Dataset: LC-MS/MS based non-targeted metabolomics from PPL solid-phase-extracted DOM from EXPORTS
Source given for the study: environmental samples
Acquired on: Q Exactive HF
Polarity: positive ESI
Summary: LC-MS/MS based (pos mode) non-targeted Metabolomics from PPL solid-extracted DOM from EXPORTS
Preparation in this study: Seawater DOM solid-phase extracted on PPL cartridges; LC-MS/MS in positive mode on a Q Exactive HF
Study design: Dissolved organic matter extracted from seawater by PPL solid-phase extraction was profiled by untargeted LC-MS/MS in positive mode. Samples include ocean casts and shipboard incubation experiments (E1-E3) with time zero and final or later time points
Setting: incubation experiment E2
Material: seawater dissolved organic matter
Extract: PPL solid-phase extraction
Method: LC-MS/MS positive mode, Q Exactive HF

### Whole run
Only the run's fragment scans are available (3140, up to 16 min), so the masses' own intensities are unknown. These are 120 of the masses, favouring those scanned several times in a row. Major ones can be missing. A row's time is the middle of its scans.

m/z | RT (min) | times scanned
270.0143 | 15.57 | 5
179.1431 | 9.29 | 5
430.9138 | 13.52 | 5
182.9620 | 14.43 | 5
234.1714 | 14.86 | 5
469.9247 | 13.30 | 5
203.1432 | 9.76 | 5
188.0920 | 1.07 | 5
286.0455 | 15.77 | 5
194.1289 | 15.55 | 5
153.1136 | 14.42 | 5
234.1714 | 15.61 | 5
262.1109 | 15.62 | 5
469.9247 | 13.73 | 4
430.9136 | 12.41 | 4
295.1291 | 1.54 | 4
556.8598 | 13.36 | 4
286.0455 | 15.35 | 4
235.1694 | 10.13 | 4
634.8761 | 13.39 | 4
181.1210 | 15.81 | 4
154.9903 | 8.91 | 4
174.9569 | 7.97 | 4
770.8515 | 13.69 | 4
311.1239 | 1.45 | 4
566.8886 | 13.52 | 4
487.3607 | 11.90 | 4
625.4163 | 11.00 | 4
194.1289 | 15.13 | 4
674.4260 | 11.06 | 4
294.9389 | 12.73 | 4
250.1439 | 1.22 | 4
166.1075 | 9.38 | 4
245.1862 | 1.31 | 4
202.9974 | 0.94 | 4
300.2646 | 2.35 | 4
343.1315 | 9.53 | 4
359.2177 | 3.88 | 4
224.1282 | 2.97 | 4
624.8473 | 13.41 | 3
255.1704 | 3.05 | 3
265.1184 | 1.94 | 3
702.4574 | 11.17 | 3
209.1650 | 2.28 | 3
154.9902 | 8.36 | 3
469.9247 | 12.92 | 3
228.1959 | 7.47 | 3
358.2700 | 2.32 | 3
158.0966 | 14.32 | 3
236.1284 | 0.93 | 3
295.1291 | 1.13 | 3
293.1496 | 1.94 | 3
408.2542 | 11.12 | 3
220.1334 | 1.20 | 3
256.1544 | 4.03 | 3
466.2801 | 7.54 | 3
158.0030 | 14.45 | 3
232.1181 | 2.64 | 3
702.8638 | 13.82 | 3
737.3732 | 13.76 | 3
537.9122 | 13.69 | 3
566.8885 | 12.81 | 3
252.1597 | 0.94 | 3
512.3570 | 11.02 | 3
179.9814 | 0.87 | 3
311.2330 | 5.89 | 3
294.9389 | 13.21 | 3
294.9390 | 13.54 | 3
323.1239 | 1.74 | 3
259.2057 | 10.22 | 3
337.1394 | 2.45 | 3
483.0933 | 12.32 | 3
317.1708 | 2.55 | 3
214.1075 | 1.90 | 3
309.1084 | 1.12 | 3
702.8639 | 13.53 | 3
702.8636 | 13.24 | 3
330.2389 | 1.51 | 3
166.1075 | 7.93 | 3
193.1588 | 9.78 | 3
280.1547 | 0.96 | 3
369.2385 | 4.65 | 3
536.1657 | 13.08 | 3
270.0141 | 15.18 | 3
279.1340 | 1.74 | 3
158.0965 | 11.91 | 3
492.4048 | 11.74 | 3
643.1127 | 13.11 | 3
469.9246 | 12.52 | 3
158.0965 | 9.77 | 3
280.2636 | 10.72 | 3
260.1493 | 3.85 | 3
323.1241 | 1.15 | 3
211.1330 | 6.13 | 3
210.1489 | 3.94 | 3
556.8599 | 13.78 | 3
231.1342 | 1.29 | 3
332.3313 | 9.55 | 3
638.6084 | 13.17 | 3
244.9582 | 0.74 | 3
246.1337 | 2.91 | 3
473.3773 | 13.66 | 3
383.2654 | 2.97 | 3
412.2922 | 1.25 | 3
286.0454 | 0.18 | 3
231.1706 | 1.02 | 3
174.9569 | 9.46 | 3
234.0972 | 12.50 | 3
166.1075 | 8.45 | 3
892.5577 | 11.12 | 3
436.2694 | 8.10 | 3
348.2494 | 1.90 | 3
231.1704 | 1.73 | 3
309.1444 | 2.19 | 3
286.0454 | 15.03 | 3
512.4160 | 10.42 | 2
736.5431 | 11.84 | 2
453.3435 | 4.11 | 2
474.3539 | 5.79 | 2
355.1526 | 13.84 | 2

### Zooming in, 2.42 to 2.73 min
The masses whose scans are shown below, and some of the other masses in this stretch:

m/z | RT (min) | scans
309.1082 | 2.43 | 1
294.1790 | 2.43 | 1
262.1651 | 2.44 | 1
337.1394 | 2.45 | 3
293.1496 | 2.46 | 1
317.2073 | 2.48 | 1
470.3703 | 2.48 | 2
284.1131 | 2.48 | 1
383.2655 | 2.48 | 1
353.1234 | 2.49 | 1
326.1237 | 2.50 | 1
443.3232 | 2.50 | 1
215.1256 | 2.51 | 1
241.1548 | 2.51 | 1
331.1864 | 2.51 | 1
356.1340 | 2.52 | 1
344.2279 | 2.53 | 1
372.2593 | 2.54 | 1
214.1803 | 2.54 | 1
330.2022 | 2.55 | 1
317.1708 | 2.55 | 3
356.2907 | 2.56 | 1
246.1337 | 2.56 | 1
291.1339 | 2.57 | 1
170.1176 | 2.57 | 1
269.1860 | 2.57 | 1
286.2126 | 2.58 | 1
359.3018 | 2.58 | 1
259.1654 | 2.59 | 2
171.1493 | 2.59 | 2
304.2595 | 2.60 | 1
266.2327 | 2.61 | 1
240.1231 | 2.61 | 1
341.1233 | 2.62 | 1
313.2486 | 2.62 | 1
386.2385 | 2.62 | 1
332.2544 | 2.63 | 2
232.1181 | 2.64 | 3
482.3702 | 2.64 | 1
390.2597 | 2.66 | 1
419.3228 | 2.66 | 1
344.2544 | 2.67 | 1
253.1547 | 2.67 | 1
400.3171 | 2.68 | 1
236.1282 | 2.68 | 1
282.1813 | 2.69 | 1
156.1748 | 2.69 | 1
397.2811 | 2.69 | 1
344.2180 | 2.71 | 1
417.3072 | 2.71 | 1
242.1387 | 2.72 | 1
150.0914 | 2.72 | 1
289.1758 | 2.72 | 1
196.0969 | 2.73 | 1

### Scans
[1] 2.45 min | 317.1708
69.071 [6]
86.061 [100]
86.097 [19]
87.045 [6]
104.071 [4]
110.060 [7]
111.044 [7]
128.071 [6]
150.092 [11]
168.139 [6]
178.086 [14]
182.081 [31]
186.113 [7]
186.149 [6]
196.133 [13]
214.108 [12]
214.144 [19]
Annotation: Likely formula C14H24N2O6 ([M+H]+, ion C14H25N2O6+). Likely class: Carboxylic acids and derivatives.
Assigned peaks: 69.071 C5H9+; 86.061 C4H8NO+; 86.097 C5H12N+; 87.045 C4H7O2+; 104.071 C4H10NO2+; 110.060 C6H8NO+; 111.044 C6H7O2+; 128.071 C6H10NO2+; 150.092 C9H12NO+; 168.139 C10H18NO+; 182.081 C9H12NO3+; 186.113 C9H16NO3+; 186.149 C10H20NO2+; 196.133 C11H18NO2+; 214.108 C10H16NO4+; 214.144 C11H20NO3+
Chance of each structure for C14H24N2O6 [M+H]+: 0.44 4-{5-[(3-carboxypropyl)carbamoyl]pentanamido}butanoic acid, O=C(O)CCCNC(=O)CCCCC(=O)NCCCC(=O)O; 0.56 none of these

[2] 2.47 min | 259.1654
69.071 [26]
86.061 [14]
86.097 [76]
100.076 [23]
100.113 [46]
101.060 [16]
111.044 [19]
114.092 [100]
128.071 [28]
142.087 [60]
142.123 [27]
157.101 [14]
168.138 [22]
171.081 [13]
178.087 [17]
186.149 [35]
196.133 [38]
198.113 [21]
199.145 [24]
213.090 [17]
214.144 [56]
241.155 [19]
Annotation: Likely formula C12H22N2O4 ([M+H]+, ion C12H23N2O4+).
Assigned peaks: 69.071 C5H9+; 86.061 C4H8NO+; 86.097 C5H12N+; 100.076 C5H10NO+; 100.113 C6H14N+; 101.060 C5H9O2+; 111.044 C6H7O2+; 114.092 C6H12NO+; 128.071 C6H10NO2+; 142.087 C7H12NO2+; 142.123 C8H16NO+; 168.138 C10H18NO+ (C2H5NO3 lost); 178.087 C10H12NO2+; 186.149 C10H20NO2+ (C2H3NO2 lost); 196.133 C11H18NO2+ (CH5NO2 lost); 198.113 C10H16NO3+ (C2H7NO lost); 199.145 C10H19N2O2+ (C2H4O2 lost); 214.144 C11H20NO3+ (CH3NO lost); 241.155 C12H21N2O3+ (H2O lost)

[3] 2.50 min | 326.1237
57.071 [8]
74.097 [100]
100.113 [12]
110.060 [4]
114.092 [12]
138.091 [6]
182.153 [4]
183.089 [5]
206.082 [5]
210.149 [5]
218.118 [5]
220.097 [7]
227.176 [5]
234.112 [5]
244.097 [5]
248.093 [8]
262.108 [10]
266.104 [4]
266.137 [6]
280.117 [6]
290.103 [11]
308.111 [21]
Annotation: Likely formula C15H19NO7 ([M+H]+, ion C15H20NO7+).
Assigned peaks: 57.071 C4H9+; 74.097 C4H12N+; 100.113 C6H14N+; 110.060 C6H8NO+; 114.092 C6H12NO+; 138.091 C8H12NO+; 206.082 C11H12NO3+; 210.149 C12H20NO2+; 218.118 C13H16NO2+; 220.097 C12H14NO3+; 244.097 C14H14NO3+; 248.093 C13H14NO4+ (C2H6O3 lost); 262.108 C14H16NO4+ (CH2O2 + H2O lost); 266.104 C13H16NO5+ (C2H4O2 lost); 290.103 C15H16NO5+ (2 H2O lost)

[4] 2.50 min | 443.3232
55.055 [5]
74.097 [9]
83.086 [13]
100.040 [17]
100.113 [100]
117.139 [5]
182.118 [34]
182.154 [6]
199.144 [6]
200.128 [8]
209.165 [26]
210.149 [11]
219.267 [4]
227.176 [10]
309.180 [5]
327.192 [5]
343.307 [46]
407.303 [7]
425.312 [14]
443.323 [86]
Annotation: Likely formula C22H42N4O5 ([M+H]+, ion C22H43N4O5+). Likely class: Fatty Acyls.
Assigned peaks: 55.055 C4H7+; 74.097 C4H12N+; 83.086 C6H11+; 100.040 C4H6NO2+; 100.113 C6H14N+; 117.139 C6H17N2+; 182.118 C10H16NO2+; 182.154 C11H20NO+; 199.144 C10H19N2O2+; 200.128 C10H18NO3+; 209.165 C12H21N2O+; 210.149 C12H20NO2+; 227.176 C12H23N2O2+; 327.192 C16H27N2O5+; 407.303 C22H39N4O3+ (2 H2O lost); 443.323 precursor
Chance of each structure for C22H42N4O5 [M+H]+: 0.15 NCCCCCCNC(=O)CCCCC(=O)NCCCCCCNC(=O)CCC(=O)O (in silico); 0.85 none of these

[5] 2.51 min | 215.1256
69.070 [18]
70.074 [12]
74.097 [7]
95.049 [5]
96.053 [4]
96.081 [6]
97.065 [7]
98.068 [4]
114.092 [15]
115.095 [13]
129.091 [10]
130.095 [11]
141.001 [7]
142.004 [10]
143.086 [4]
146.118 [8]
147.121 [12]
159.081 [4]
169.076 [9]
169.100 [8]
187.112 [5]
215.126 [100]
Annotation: Best ion formula, uncertain: C9H20NaO4+. This ion alone may not settle the call.

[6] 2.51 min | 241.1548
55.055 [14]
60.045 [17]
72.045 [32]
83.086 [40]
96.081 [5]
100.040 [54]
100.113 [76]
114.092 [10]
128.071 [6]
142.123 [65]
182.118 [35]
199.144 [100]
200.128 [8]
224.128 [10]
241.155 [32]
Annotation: Appears at about the same time as scan 2, and together they fit one molecule, C12H22N2O4, as [M+H]+ there and [M+H-H2O]+ here. The ion is then C12H21N2O3+.
Assigned peaks: 55.055 C4H7+; 60.045 C2H6NO+; 72.045 C3H6NO+; 83.086 C6H11+; 96.081 C6H10N+; 100.040 C4H6NO2+; 100.113 C6H14N+; 114.092 C6H12NO+; 128.071 C6H10NO2+; 142.123 C8H16NO+ (C4H5NO2 lost); 182.118 C10H16NO2+ (C2H5NO lost); 199.144 C10H19N2O2+ (C2H2O lost); 200.128 C10H18NO3+ (C2H3N lost); 224.128 C12H18NO3+ (NH3 lost); 241.155 precursor

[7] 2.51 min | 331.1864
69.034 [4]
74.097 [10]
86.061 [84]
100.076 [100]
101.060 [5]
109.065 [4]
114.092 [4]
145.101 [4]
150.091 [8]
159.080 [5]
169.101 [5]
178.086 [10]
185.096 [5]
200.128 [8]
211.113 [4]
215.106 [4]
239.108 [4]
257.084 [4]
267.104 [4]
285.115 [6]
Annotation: Likely formula C15H26N2O6 ([M+H]+, ion C15H27N2O6+).
Assigned peaks: 69.034 C4H5O+; 74.097 C4H12N+; 86.061 C4H8NO+; 100.076 C5H10NO+; 101.060 C5H9O2+; 109.065 C7H9O+; 114.092 C6H12NO+; 145.101 C11H13+; 150.091 C9H12NO+; 159.080 C11H11O+; 169.101 C13H13+; 178.086 C10H12NO2+; 185.096 C13H13O+; 200.128 C10H18NO3+

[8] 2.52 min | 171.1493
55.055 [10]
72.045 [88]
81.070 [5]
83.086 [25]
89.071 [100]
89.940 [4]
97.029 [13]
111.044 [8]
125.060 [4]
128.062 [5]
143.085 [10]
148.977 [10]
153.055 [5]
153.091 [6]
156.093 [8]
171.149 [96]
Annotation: Tentatively 3-Cyclohexyl-1,1-dimethylurea, CN(C)C(=O)NC1CCCCC1 (C9H18N2O, [M+H]+).
Assigned peaks: 55.055 C4H7+; 72.045 C3H6NO+ (C6H13N lost); 81.070 C6H9+ (C3H10N2O lost); 83.086 C6H11+ (C3H8N2O lost); 89.071 C3H9N2O+ (C6H10 lost); 171.149 precursor
Chance of each structure for C9H18N2O [M+H]+: 0.63 3-Cyclohexyl-1,1-dimethylurea, CN(C)C(=O)NC1CCCCC1; 0.37 none of these

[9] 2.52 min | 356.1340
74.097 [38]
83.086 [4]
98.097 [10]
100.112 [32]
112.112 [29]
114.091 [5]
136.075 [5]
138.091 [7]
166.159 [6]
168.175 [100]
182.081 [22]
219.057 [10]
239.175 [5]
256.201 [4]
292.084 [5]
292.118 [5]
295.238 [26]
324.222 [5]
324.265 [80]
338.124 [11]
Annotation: Best ion formula, uncertain: C16H22NO8+.

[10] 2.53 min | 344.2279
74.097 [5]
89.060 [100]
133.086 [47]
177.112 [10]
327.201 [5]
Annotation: heptaethylene glycol, OCCOCCOCCOCCOCCOCCOCCO; C14H30O8, [M+NH4]+. No standard was run. Likely class: Organooxygen compounds.
Assigned peaks: 89.060 C4H9O2+ (piece *CCOCCO); 133.086 C6H13O3+ (piece *CCOCCOCCO); 177.112 C8H17O4+ (piece *CCOCCOCCOCCO)
Chance of each structure for C14H30O8 [M+NH4]+: 0.95 heptaethylene glycol, OCCOCCOCCOCCOCCOCCOCCO; 0.05 none of these

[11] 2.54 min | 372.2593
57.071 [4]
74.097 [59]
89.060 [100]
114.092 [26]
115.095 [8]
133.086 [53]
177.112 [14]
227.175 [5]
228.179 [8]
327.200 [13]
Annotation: Best ion formula, uncertain: C16H38NO8+.
Assigned peaks: 57.071 C4H9+; 89.060 C4H9O2+; 133.086 C6H13O3+; 177.112 C8H17O4+

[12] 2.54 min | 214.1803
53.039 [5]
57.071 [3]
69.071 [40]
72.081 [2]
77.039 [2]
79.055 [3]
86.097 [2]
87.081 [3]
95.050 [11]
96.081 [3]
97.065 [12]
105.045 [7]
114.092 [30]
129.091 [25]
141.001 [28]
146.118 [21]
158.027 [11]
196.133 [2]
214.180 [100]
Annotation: Likely formula C12H23NO2 ([M+H]+, ion C12H24NO2+).
Assigned peaks: 53.039 C4H5+; 57.071 C4H9+; 69.071 C5H9+; 72.081 C4H10N+; 77.039 C6H5+; 79.055 C6H7+; 86.097 C5H12N+; 87.081 C5H11O+; 95.050 C6H7O+; 96.081 C6H10N+; 97.065 C6H9O+; 114.092 C6H12NO+; 129.091 C7H13O2+ (C5H11N lost); 146.118 C7H16NO2+ (C5H8 lost); 214.180 precursor

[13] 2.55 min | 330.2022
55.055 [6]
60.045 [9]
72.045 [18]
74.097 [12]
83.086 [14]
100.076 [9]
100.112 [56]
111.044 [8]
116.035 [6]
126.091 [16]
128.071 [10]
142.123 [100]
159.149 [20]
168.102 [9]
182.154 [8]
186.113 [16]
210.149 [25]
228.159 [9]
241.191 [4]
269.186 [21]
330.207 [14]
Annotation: Ion formula C15H28N3O5+; adduct and structure open.
Assigned peaks: 55.055 C4H7+; 60.045 C2H6NO+; 72.045 C3H6NO+; 74.097 C4H12N+; 83.086 C6H11+; 100.076 C5H10NO+; 100.112 C6H14N+; 111.044 C6H7O2+; 116.035 C4H6NO3+; 126.091 C7H12NO+; 128.071 C6H10NO2+; 142.123 C8H16NO+; 159.149 C8H19N2O+; 168.102 C9H14NO2+; 182.154 C11H20NO+; 186.113 C9H16NO3+; 210.149 C12H20NO2+; 269.186 C14H25N2O3+ (CH3NO2 lost); 330.207 precursor

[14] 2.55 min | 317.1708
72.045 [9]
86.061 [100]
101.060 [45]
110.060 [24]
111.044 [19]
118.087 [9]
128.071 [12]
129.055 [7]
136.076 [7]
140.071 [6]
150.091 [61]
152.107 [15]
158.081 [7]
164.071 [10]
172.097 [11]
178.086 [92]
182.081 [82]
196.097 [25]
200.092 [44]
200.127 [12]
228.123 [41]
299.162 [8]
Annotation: Likely formula C14H24N2O6 ([M+H]+, ion C14H25N2O6+). Likely class: Carboxylic acids and derivatives.
Assigned peaks: 72.045 C3H6NO+; 86.061 C4H8NO+; 101.060 C5H9O2+; 110.060 C6H8NO+; 111.044 C6H7O2+; 118.087 C5H12NO2+; 128.071 C6H10NO2+; 129.055 C6H9O3+; 136.076 C8H10NO+; 140.071 C7H10NO2+; 150.091 C9H12NO+; 152.107 C9H14NO+; 158.081 C7H12NO3+; 164.071 C9H10NO2+; 172.097 C8H14NO3+; 182.081 C9H12NO3+; 196.097 C10H14NO3+; 200.092 C9H14NO4+; 228.123 C11H18NO4+ (C3H7NO2 lost)
Chance of each structure for C14H24N2O6 [M+H]+: 0.18 4-{5-[(3-carboxypropyl)carbamoyl]pentanamido}butanoic acid, O=C(O)CCCNC(=O)CCCCC(=O)NCCCC(=O)O; 0.82 none of these

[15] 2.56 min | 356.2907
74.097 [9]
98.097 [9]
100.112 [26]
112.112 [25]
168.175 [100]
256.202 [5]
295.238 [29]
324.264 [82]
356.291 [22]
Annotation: Likely formula C19H37N3O3 ([M+H]+, ion C19H38N3O3+).
Assigned peaks: 74.097 C4H12N+; 98.097 C6H12N+; 100.112 C6H14N+; 112.112 C7H14N+; 168.175 C11H22N+; 256.202 C13H26N3O2+; 295.238 C17H31N2O2+ (C2H7NO lost); 356.291 precursor

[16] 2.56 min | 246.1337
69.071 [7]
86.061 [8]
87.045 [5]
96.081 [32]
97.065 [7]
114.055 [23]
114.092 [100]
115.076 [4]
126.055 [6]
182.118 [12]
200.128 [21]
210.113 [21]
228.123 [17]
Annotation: Likely formula C11H19NO5 ([M+H]+, ion C11H20NO5+). Likely class: Fatty Acyls.
Assigned peaks: 69.071 C5H9+; 86.061 C4H8NO+; 87.045 C4H7O2+; 96.081 C6H10N+; 97.065 C6H9O+; 114.055 C5H8NO2+; 114.092 C6H12NO+; 115.076 C6H11O2+; 126.055 C6H8NO2+; 182.118 C10H16NO2+ (CH2O2 + H2O lost); 200.128 C10H18NO3+ (CH2O2 lost); 210.113 C11H16NO3+ (2 H2O lost); 228.123 C11H18NO4+ (H2O lost)
Chance of each structure for C11H19NO5 [M+H]+: 0.19 6-(4-carboxybutanoylamino)hexanoic acid, O=C(O)CCCCCNC(=O)CCCC(=O)O (in silico); 0.81 none of these

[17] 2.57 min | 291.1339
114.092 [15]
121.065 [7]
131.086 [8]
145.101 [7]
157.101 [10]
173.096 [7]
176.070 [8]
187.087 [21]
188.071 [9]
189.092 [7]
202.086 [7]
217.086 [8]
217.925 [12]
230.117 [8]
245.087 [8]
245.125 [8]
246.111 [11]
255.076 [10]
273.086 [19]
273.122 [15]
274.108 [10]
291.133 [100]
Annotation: Best ion formula, uncertain: C15H19N2O4+.
Assigned peaks: 114.092 C6H12NO+; 121.065 C8H9O+; 131.086 C10H11+; 145.101 C11H13+; 157.101 C12H13+; 173.096 C12H13O+; 187.087 C11H11N2O+; 188.071 C11H10NO2+; 189.092 C12H13O2+; 202.086 C12H12NO2+ (C3H7NO2 lost); 217.086 C13H13O3+ (C2H6N2O lost); 274.108 C15H16NO4+ (NH3 lost); 291.133 precursor

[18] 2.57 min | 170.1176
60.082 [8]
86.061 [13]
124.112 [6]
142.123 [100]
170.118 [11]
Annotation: Ion formula C9H16NO2+; adduct and structure open. Likely class: Fatty Acyls.
Assigned peaks: 60.082 C3H10N+; 86.061 C4H8NO+ (C5H8O lost); 124.112 C8H14N+ (CH2O2 lost); 142.123 C8H16NO+ (CO lost); 170.118 precursor

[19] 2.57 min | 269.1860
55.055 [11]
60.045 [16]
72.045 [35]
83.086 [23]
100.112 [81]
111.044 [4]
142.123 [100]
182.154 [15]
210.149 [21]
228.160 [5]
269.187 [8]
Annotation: Best ion formula, uncertain: C14H25N2O3+.
Assigned peaks: 55.055 C4H7+; 60.045 C2H6NO+; 72.045 C3H6NO+; 83.086 C6H11+; 100.112 C6H14N+; 111.044 C6H7O2+; 142.123 C8H16NO+; 182.154 C11H20NO+ (C3H5NO2 lost); 210.149 C12H20NO2+ (C2H5NO lost); 228.160 C12H22NO3+ (C2H3N lost); 269.187 precursor

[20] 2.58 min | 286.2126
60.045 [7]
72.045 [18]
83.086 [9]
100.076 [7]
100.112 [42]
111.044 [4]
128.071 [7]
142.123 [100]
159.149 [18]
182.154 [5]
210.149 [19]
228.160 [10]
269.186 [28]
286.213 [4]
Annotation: Ion formula C14H28N3O3+; adduct and structure open.
Assigned peaks: 60.045 C2H6NO+; 72.045 C3H6NO+; 83.086 C6H11+; 100.076 C5H10NO+; 100.112 C6H14N+; 111.044 C6H7O2+; 128.071 C6H10NO2+; 142.123 C8H16NO+; 159.149 C8H19N2O+; 182.154 C11H20NO+; 210.149 C12H20NO2+ (C2H8N2O lost); 228.160 C12H22NO3+ (C2H6N2 lost); 269.186 C14H25N2O3+ (NH3 lost); 286.213 precursor

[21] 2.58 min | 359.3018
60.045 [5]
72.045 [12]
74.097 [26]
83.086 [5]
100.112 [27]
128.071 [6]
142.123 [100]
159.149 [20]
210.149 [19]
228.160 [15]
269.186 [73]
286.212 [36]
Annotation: Fragments with one fitting formula: 159.149 C8H19N2O+, 142.123 C8H16NO+, 128.071 C6H10NO2+, 100.112 C6H14N+, 74.097 C4H12N+, 72.045 C3H6NO+.

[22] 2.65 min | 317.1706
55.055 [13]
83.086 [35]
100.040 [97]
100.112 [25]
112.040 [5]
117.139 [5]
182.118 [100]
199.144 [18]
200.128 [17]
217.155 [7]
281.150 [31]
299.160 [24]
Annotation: Likely O=C(O)CCC(=O)NCCCCCCNC(=O)CCC(=O)O (C14H24N2O6, [M+H]+). Likely class: Carboxylic acids and derivatives.
Assigned peaks: 55.055 C4H7+; 83.086 C6H11+; 100.040 C4H6NO2+; 100.112 C6H14N+; 112.040 C5H6NO2+; 117.139 C6H17N2+; 182.118 C10H16NO2+; 199.144 C10H19N2O2+; 200.128 C10H18NO3+ (piece *CCCCCCNC(=O)CCC(=O)O); 217.155 C10H21N2O3+ (piece *NCCCCCCNC(=O)CCC(=O)O); 281.150 C14H21N2O4+ (2 H2O lost); 299.160 C14H23N2O5+ (H2O lost)
Chance of each structure for C14H24N2O6 [M+H]+: 0.71 O=C(O)CCC(=O)NCCCCCCNC(=O)CCC(=O)O; 0.29 none of these

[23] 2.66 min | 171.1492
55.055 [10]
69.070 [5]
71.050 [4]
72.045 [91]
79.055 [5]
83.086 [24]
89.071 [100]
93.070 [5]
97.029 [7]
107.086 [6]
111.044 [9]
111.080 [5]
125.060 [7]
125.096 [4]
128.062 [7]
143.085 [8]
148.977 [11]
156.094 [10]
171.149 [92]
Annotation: Tentatively 3-Cyclohexyl-1,1-dimethylurea, CN(C)C(=O)NC1CCCCC1 (C9H18N2O, [M+H]+).
Assigned peaks: 55.055 C4H7+; 69.070 C5H9+; 71.050 C4H7O+; 72.045 C3H6NO+ (C6H13N lost); 79.055 C6H7+; 83.086 C6H11+ (C3H8N2O lost); 89.071 C3H9N2O+ (C6H10 lost); 93.070 C7H9+; 107.086 C8H11+; 111.080 C7H11O+ (C2H8N2 lost); 125.096 C8H13O+ (CH6N2 lost); 171.149 precursor
Chance of each structure for C9H18N2O [M+H]+: 0.63 3-Cyclohexyl-1,1-dimethylurea, CN(C)C(=O)NC1CCCCC1; 0.37 none of these

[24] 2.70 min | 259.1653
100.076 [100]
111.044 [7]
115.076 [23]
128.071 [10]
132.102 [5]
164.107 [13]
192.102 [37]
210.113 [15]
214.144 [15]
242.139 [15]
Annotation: Likely formula C12H22N2O4 ([M+H]+, ion C12H23N2O4+).
Assigned peaks: 100.076 C5H10NO+; 111.044 C6H7O2+; 115.076 C6H11O2+; 128.071 C6H10NO2+; 132.102 C6H14NO2+; 164.107 C10H14NO+; 192.102 C11H14NO2+; 210.113 C11H16NO3+; 214.144 C11H20NO3+ (CH3NO lost); 242.139 C12H20NO4+ (NH3 lost)

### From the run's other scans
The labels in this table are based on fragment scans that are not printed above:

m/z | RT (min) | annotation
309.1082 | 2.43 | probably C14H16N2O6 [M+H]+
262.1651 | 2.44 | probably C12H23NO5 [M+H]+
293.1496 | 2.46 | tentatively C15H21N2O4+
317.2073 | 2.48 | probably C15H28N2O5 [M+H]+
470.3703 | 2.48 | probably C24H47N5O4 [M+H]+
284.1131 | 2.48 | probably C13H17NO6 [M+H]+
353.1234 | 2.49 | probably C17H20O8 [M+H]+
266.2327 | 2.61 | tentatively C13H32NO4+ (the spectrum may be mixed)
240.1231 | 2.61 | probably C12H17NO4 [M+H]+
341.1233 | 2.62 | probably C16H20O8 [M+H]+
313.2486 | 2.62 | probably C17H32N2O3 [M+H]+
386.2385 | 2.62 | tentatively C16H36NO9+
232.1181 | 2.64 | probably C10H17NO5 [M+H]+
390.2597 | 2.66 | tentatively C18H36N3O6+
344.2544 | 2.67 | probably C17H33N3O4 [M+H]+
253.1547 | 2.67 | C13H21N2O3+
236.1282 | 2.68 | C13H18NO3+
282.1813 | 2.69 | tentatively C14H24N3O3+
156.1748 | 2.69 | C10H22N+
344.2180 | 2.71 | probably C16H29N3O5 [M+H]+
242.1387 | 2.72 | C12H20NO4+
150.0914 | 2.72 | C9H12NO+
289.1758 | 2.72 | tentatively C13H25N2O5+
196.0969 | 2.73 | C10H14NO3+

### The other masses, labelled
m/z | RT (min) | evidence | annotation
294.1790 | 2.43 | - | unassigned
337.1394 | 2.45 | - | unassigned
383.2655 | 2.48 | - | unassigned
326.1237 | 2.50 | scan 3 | probably C15H19NO7 [M+H]+
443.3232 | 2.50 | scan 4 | probably C22H42N4O5 [M+H]+
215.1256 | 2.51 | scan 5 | tentatively C9H20NaO4+
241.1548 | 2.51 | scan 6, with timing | probably [M+H-H2O]+ of the molecule that gives 259.1654 (C12H22N2O4)
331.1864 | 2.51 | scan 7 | probably C15H26N2O6 [M+H]+
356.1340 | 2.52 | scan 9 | tentatively C16H22NO8+
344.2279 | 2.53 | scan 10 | heptaethylene glycol, C14H30O8 [M+NH4]+, usually a lab contaminant
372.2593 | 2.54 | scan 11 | tentatively C16H38NO8+
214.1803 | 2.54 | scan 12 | probably C12H23NO2 [M+H]+
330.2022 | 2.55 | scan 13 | C15H28N3O5+
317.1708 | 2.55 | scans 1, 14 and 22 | likely O=C(O)CCC(=O)NCCCCCCNC(=O)CCC(=O)O, C14H24N2O6 [M+H]+, usually a lab contaminant
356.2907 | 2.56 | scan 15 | probably C19H37N3O3 [M+H]+
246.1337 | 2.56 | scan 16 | probably C11H19NO5 [M+H]+
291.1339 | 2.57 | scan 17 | tentatively C15H19N2O4+
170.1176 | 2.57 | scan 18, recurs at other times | C9H16NO2+ (perhaps background, or a peak's tail)
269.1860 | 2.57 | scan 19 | tentatively C14H25N2O3+
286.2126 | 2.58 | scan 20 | C14H28N3O3+
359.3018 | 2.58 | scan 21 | unassigned
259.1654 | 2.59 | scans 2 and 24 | probably C12H22N2O4 [M+H]+
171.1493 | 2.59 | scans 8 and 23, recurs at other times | tentatively 3-Cyclohexyl-1,1-dimethylurea, C9H18N2O [M+H]+ (perhaps background, or a peak's tail)
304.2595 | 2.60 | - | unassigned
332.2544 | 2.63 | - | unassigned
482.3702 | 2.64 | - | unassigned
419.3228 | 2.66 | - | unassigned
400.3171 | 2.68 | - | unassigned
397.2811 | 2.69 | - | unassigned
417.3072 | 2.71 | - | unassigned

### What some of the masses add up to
- At 2.59 min, 2 masses probably come from one molecule, C12H22N2O4: 259.1654 [M+H]+ and 241.1548 [M+H-H2O]+.